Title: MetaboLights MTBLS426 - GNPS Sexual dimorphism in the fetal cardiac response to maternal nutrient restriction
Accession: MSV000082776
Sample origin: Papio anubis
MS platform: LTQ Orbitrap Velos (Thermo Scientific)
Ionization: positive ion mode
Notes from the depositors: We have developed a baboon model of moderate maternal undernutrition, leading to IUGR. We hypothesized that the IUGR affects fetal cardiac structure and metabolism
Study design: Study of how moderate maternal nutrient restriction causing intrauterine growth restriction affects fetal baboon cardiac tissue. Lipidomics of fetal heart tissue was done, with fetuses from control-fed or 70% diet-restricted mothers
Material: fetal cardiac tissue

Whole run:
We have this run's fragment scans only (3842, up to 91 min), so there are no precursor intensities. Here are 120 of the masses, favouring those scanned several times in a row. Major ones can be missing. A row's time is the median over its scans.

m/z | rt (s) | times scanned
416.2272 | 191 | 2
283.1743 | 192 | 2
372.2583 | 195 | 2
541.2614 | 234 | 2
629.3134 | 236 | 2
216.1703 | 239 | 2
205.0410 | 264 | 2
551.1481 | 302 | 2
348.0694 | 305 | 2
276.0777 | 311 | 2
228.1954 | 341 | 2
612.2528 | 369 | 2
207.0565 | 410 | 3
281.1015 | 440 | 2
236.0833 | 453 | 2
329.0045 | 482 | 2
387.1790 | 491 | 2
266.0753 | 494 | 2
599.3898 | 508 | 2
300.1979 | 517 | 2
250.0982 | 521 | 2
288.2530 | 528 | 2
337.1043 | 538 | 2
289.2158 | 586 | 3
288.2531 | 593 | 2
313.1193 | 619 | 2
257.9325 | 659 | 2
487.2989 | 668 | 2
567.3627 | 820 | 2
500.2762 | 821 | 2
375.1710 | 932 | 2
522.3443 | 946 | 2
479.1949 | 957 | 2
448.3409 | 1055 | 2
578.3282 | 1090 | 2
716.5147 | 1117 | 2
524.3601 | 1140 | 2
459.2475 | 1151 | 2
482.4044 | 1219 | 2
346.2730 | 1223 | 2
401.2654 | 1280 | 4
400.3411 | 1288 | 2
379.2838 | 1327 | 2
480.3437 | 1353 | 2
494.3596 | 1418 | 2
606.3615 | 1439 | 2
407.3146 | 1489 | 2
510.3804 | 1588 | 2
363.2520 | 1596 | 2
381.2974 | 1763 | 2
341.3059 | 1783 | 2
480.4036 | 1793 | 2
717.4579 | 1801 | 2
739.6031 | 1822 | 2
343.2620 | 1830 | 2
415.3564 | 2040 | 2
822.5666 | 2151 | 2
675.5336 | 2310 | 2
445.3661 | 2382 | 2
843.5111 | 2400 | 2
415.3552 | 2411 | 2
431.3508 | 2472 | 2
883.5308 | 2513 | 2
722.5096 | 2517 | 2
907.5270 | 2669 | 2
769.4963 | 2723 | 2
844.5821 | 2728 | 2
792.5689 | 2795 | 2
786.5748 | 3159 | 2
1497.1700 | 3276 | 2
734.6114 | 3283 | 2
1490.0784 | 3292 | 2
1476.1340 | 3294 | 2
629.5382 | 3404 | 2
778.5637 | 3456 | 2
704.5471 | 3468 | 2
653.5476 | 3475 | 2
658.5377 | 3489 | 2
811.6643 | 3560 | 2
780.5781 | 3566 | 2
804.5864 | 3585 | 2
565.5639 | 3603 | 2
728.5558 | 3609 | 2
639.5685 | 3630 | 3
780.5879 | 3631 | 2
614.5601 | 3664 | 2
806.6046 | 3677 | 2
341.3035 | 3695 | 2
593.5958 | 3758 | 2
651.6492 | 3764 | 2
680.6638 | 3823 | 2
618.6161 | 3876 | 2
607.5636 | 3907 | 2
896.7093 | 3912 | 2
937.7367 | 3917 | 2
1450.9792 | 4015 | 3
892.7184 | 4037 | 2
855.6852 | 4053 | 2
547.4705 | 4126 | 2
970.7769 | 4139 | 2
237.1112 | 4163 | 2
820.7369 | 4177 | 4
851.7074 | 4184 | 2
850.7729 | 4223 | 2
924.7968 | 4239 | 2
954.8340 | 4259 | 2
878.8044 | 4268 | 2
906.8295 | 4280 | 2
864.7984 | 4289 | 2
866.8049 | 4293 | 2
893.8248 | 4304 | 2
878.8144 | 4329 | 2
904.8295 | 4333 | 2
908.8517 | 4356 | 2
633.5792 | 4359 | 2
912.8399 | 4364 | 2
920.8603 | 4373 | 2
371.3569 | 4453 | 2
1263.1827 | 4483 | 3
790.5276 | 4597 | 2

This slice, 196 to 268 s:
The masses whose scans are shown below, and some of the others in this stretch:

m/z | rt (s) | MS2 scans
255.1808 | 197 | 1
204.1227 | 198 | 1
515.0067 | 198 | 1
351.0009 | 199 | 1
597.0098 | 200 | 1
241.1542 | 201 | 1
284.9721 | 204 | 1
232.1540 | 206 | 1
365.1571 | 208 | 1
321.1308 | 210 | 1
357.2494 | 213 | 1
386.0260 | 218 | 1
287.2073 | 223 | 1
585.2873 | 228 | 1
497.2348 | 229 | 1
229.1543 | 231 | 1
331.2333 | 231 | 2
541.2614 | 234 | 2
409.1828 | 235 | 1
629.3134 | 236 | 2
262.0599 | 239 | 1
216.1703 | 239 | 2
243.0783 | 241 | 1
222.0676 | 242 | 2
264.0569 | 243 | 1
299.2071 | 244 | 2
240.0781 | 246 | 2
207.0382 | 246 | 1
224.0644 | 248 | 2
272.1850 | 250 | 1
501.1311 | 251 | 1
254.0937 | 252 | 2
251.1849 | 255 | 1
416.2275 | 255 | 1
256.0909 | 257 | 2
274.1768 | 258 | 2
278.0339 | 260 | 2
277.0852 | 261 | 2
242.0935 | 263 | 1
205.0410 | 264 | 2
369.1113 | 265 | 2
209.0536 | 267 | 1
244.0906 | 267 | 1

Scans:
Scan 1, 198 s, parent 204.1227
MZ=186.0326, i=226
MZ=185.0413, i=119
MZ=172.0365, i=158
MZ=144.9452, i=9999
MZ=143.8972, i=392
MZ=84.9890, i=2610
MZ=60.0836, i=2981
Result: Tentative composition C9H18NO4+. Some main peaks are unassigned, so the spectrum may be mixed.

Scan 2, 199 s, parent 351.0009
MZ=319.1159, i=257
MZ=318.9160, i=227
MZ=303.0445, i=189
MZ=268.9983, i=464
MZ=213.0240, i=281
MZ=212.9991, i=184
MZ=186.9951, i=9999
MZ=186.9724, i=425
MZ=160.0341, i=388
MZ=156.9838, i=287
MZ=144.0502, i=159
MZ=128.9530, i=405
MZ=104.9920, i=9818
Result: Likely salt cluster ion: C8H12O8Na5+.

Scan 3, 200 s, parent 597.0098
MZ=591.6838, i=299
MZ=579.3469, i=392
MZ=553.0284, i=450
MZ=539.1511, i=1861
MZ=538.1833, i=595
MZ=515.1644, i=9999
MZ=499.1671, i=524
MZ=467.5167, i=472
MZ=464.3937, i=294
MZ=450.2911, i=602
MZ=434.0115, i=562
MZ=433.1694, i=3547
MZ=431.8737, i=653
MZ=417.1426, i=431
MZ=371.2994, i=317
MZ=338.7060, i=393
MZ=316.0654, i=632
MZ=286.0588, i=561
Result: Likely salt cluster ion: C14H21O14Na8+. A better scan would help confirm this.

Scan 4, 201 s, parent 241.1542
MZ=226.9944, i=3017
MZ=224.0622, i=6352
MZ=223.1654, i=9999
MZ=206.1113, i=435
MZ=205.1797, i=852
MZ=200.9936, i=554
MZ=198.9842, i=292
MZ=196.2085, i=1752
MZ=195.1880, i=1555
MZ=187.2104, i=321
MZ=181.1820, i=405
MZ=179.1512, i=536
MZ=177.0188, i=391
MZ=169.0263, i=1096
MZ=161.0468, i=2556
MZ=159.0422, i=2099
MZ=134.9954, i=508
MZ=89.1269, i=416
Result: Tentative composition C12H21N2O3+. A better scan would help confirm this. Some main peaks are unassigned, so the spectrum may be mixed.

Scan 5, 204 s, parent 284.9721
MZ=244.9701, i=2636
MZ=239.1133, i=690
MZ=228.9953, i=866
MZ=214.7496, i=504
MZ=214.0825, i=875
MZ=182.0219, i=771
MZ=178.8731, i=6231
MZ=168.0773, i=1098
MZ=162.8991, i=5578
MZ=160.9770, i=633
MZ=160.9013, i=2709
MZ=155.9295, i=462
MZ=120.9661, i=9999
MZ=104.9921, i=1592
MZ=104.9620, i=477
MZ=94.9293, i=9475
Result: Reads as inorganic or metal-containing ion.

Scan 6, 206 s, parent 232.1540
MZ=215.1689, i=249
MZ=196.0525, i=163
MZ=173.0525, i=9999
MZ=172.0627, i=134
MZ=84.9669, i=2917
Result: Tentative composition C11H22NO4+. Some main peaks are unassigned, so the spectrum may be mixed.

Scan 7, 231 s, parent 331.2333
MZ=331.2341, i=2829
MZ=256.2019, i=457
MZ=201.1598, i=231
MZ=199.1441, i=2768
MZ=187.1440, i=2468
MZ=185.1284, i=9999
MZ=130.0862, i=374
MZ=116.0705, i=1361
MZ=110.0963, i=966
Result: Tentative formulas, best first: C15H31N4O4+, score 0.87. If right, neutral C15H30N4O4, [M+H]+. Assuming C15H31N4O4+: fragments: 256.2019 C13H26N3O2+, 199.1441 C10H19N2O2+, 187.1440 C9H19N2O2+, 185.1284 C9H17N2O2+, 116.0705 C5H10NO2+, 110.0963 C7H12N+.

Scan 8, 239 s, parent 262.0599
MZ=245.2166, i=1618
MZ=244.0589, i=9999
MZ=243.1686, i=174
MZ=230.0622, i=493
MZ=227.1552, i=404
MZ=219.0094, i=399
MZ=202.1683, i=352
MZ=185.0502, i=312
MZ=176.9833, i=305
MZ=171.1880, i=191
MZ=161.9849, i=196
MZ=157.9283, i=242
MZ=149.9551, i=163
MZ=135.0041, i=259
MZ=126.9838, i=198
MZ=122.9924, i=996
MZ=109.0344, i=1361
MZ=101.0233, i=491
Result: Tentative composition C12H14ClNNaO2+. This ion alone may not settle the call. Some main peaks are unassigned, so the spectrum may be mixed.

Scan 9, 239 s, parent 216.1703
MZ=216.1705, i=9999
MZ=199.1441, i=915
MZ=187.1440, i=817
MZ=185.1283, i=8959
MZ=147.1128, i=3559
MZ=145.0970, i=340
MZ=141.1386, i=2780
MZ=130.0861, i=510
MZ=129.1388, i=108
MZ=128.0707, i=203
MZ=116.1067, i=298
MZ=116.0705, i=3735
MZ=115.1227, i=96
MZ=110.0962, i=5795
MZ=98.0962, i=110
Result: C10H22N3O2+; most likely C10H21N3O2 as [M+H]+. No structure assigned. Class: Carboxylic acids and derivatives.
Peak formulas, by exact mass:
- 216.1705: C10H22N3O2+ (precursor)
- 199.1441: C10H19N2O2+ (NH3 lost)
- 187.1440: C9H19N2O2+ (CH3N lost)
- 185.1283: C9H17N2O2+ (CH5N lost)
- 147.1128: C6H15N2O2+ (C4H7N lost)
- 141.1386: C8H17N2+ (C2H5NO2 lost)
- 130.0861: C6H12NO2+ (C4H10N2 lost)
- 116.0705: C5H10NO2+
- 110.0962: C7H12N+

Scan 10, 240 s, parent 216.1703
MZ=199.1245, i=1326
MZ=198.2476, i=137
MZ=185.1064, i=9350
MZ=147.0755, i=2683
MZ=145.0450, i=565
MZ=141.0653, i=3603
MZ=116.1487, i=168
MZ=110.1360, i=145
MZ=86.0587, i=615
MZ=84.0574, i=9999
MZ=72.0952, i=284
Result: Composition C10H22N3O2+; not identified further. A better scan would help confirm this. Some main peaks are unassigned, so the spectrum may be mixed.

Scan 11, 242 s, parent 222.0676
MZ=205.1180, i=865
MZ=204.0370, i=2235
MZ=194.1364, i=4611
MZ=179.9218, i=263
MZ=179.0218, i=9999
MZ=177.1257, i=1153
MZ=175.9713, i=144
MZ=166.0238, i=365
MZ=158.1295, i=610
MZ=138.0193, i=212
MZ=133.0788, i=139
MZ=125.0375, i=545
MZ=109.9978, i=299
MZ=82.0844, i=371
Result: Composition C12H13ClNO+; not identified further. A better scan would help confirm this. Some main peaks are unassigned, so the spectrum may be mixed.

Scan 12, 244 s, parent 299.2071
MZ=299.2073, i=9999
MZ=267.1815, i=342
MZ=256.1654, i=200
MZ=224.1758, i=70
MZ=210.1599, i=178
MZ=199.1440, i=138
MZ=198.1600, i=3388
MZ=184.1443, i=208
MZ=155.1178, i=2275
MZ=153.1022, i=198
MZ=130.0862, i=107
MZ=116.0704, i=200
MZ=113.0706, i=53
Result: Tentative formulas, best first: C14H27N4O3+, score 0.75. If right, neutral C14H26N4O3, [M+H]+. Assuming C14H27N4O3+: fragment formulas: 267.1815 C13H23N4O2+, 256.1654 C12H22N3O3+, 210.1599 C11H20N3O+, 199.1440 C10H19N2O2+, 198.1600 C10H20N3O+, 184.1443 C9H18N3O+, 155.1178 C8H15N2O+, 153.1022 C8H13N2O+, 116.0704 C5H10NO2+. Mass differences fit CH4O to 267.1815.

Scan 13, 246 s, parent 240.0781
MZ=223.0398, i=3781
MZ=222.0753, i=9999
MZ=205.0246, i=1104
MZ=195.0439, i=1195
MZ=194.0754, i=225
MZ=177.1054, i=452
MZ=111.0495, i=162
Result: Composition C12H15ClNO2+; not identified further. A better scan would help confirm this. Some main peaks are unassigned, so the spectrum may be mixed.

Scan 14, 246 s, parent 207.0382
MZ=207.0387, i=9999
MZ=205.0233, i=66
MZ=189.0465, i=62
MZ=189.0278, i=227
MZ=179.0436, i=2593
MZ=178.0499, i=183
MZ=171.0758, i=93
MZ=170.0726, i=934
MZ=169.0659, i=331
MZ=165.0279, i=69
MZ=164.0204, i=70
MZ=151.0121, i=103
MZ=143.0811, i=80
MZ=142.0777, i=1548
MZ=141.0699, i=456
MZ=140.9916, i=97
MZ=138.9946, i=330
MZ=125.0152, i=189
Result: Mass differences fit CO to 179.0436.

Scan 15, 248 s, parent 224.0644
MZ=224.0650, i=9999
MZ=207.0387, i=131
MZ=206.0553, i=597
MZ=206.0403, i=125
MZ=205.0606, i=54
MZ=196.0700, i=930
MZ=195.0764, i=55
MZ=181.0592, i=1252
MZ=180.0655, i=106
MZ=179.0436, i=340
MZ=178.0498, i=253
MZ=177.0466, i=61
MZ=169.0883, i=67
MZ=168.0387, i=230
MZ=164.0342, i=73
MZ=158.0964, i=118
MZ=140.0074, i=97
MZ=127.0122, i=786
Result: Tentative composition C12H13ClNO+. What was isolated is the M+2 isotope of that ion.

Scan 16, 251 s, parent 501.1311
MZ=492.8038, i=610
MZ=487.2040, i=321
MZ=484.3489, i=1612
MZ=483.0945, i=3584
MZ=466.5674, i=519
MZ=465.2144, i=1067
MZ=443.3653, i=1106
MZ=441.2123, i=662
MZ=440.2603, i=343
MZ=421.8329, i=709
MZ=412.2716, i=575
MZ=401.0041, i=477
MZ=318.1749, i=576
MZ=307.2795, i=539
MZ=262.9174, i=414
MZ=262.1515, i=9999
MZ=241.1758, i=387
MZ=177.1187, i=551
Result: Tentative composition C24H28Cl2N2NaO4+. This ion alone may not settle the call.

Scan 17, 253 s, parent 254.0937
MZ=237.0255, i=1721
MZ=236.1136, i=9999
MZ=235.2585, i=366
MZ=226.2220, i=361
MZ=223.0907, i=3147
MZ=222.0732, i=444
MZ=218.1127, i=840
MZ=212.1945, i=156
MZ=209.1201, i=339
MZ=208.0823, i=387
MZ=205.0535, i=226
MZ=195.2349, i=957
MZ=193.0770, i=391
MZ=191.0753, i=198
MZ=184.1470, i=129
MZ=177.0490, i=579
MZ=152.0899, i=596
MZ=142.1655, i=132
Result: Composition C13H17ClNO2+; not identified further. A better scan would help confirm this. Some main peaks are unassigned, so the spectrum may be mixed.

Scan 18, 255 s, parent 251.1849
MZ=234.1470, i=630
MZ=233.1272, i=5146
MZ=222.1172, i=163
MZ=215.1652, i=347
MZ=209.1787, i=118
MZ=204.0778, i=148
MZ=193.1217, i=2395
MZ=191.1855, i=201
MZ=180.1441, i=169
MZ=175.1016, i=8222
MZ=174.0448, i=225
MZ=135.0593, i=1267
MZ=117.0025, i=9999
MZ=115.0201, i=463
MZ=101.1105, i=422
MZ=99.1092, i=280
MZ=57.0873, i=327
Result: Tentative composition C12H27O5+. A better scan would help confirm this. Some main peaks are unassigned, so the spectrum may be mixed.

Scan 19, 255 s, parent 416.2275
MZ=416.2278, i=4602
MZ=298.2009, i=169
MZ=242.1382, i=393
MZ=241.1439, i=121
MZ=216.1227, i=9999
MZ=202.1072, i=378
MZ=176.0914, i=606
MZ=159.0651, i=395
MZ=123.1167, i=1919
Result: C20H34NO8+; most likely C20H33NO8 as [M+H]+. No structure assigned.
Peak formulas, by exact mass:
- 416.2278: C20H34NO8+ (precursor)
- 216.1227: C10H18NO4+
- 176.0914: C7H14NO4+
- 123.1167: C9H15+
Chance of each structure for C20H33NO8 [M+H]+:
- COC(=O)CCC(=O)OCCN1C(C)(C)CC(OC(=O)CCC(=O)O)CC1(C)C (in silico) (13%)
- not listed (87%)

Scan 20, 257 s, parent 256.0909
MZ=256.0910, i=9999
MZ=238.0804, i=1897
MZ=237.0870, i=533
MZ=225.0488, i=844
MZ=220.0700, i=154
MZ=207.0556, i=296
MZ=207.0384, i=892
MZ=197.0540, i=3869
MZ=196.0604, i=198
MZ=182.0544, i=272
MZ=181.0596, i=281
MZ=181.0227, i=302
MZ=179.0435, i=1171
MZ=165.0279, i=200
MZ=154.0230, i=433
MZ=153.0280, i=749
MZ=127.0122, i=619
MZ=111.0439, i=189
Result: Mass differences fit H2O to 238.0804, CH5N to 225.0488.

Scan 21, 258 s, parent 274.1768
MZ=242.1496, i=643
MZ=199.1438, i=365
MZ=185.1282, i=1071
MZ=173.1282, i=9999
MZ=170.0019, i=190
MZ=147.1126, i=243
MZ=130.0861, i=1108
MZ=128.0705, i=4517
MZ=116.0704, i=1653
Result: Low-mass fragments fit 130.0861 C6H12NO2+, 128.0705 C6H10NO2+, 116.0704 C5H10NO2+.

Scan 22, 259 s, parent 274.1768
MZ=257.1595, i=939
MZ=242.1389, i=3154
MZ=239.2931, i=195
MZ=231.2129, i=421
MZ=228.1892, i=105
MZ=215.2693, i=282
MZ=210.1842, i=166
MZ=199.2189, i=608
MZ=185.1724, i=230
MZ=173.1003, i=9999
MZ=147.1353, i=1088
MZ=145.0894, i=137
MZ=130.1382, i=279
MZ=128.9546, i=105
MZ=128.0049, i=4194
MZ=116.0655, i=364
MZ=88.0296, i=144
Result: Tentative composition C12H24N3O4+. A better scan would help confirm this. Some main peaks are unassigned, so the spectrum may be mixed.

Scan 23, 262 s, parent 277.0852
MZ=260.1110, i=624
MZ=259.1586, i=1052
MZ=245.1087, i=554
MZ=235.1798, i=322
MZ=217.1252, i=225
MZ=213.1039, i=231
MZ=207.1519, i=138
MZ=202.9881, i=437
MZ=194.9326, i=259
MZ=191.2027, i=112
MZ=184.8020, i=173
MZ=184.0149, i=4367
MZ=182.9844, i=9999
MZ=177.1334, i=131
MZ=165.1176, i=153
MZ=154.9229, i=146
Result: Composition C18H13O3+; not identified further. A better scan would help confirm this. Some main peaks are unassigned, so the spectrum may be mixed.

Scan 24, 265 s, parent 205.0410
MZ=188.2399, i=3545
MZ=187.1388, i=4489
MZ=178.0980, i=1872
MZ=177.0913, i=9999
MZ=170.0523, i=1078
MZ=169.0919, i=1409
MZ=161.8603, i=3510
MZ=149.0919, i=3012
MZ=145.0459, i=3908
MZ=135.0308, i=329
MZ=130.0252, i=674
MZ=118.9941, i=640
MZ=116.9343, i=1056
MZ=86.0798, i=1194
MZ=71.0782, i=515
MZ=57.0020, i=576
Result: Composition C12H10ClO+; not identified further. A better scan would help confirm this. Some main peaks are unassigned, so the spectrum may be mixed.

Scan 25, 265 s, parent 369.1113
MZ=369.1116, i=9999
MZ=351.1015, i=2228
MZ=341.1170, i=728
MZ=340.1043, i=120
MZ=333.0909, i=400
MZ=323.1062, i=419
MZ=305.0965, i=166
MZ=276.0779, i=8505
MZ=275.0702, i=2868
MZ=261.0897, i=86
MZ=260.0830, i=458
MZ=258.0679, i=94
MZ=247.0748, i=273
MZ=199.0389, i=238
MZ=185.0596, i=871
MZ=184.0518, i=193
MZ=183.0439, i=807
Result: C24H17O4+; most likely C24H16O4 as [M+H]+. No structure assigned.
Peak formulas, by exact mass:
- 369.1116: C24H17O4+ (precursor)
- 351.1015: C24H15O3+ (H2O lost)
- 341.1170: C23H17O3+ (CO lost)
- 333.0909: C24H13O2+ (2 H2O lost)
- 323.1062: C23H15O2+ (CH2O2 lost)
- 276.0779: C18H12O3+•
- 275.0702: C18H11O3+ (C6H6O lost)
- 185.0596: C12H9O2+
- 183.0439: C12H7O2+

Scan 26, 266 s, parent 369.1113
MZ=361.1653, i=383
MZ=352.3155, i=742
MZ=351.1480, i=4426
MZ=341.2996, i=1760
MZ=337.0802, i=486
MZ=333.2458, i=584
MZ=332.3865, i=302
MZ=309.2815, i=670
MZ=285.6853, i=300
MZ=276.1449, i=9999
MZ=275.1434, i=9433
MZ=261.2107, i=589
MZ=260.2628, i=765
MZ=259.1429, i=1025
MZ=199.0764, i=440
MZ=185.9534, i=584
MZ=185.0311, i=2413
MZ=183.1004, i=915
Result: Composition C24H17O4+; not identified further. A better scan would help confirm this. Some main peaks are unassigned, so the spectrum may be mixed.

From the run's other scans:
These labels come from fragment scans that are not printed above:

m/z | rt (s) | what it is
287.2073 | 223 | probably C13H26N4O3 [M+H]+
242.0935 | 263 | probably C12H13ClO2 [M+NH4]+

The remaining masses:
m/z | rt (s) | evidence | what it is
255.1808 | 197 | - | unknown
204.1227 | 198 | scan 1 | tentatively C9H18NO4+ (the spectrum may be mixed)
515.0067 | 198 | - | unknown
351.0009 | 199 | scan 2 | probably a salt cluster ion
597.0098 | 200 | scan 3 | probably a salt cluster ion
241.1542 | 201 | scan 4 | tentatively C12H21N2O3+ (the spectrum may be mixed)
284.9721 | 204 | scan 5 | probably an inorganic or metal-containing ion
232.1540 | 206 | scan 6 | tentatively C11H22NO4+ (the spectrum may be mixed)
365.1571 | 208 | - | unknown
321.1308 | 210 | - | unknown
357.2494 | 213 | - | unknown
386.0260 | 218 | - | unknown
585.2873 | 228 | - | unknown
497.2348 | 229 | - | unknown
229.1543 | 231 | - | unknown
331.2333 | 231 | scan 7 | unknown
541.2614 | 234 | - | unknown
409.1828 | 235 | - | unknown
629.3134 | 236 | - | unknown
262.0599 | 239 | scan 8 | tentatively C12H14ClNNaO2+ (the spectrum may be mixed)
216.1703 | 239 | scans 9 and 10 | probably C10H21N3O2 [M+H]+
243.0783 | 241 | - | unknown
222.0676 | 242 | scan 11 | probably C12H13ClNO+ (the spectrum may be mixed)
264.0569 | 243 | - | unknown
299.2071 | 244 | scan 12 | unknown
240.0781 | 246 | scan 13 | probably C12H15ClNO2+ (the spectrum may be mixed)
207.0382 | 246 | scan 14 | unknown
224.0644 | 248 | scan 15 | perhaps an isotope peak of C12H13ClNO+
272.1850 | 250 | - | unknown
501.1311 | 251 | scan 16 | tentatively C24H28Cl2N2NaO4+
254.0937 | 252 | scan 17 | probably C13H17ClNO2+ (the spectrum may be mixed)
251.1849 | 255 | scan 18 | tentatively C12H27O5+ (the spectrum may be mixed)
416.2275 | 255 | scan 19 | probably C20H33NO8 [M+H]+
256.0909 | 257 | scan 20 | unknown
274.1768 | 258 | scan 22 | tentatively C12H24N3O4+ (the spectrum may be mixed)
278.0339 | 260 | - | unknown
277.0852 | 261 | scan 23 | probably C18H13O3+ (the spectrum may be mixed)
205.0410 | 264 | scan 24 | probably C12H10ClO+ (the spectrum may be mixed)
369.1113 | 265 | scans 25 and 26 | probably C24H16O4 [M+H]+
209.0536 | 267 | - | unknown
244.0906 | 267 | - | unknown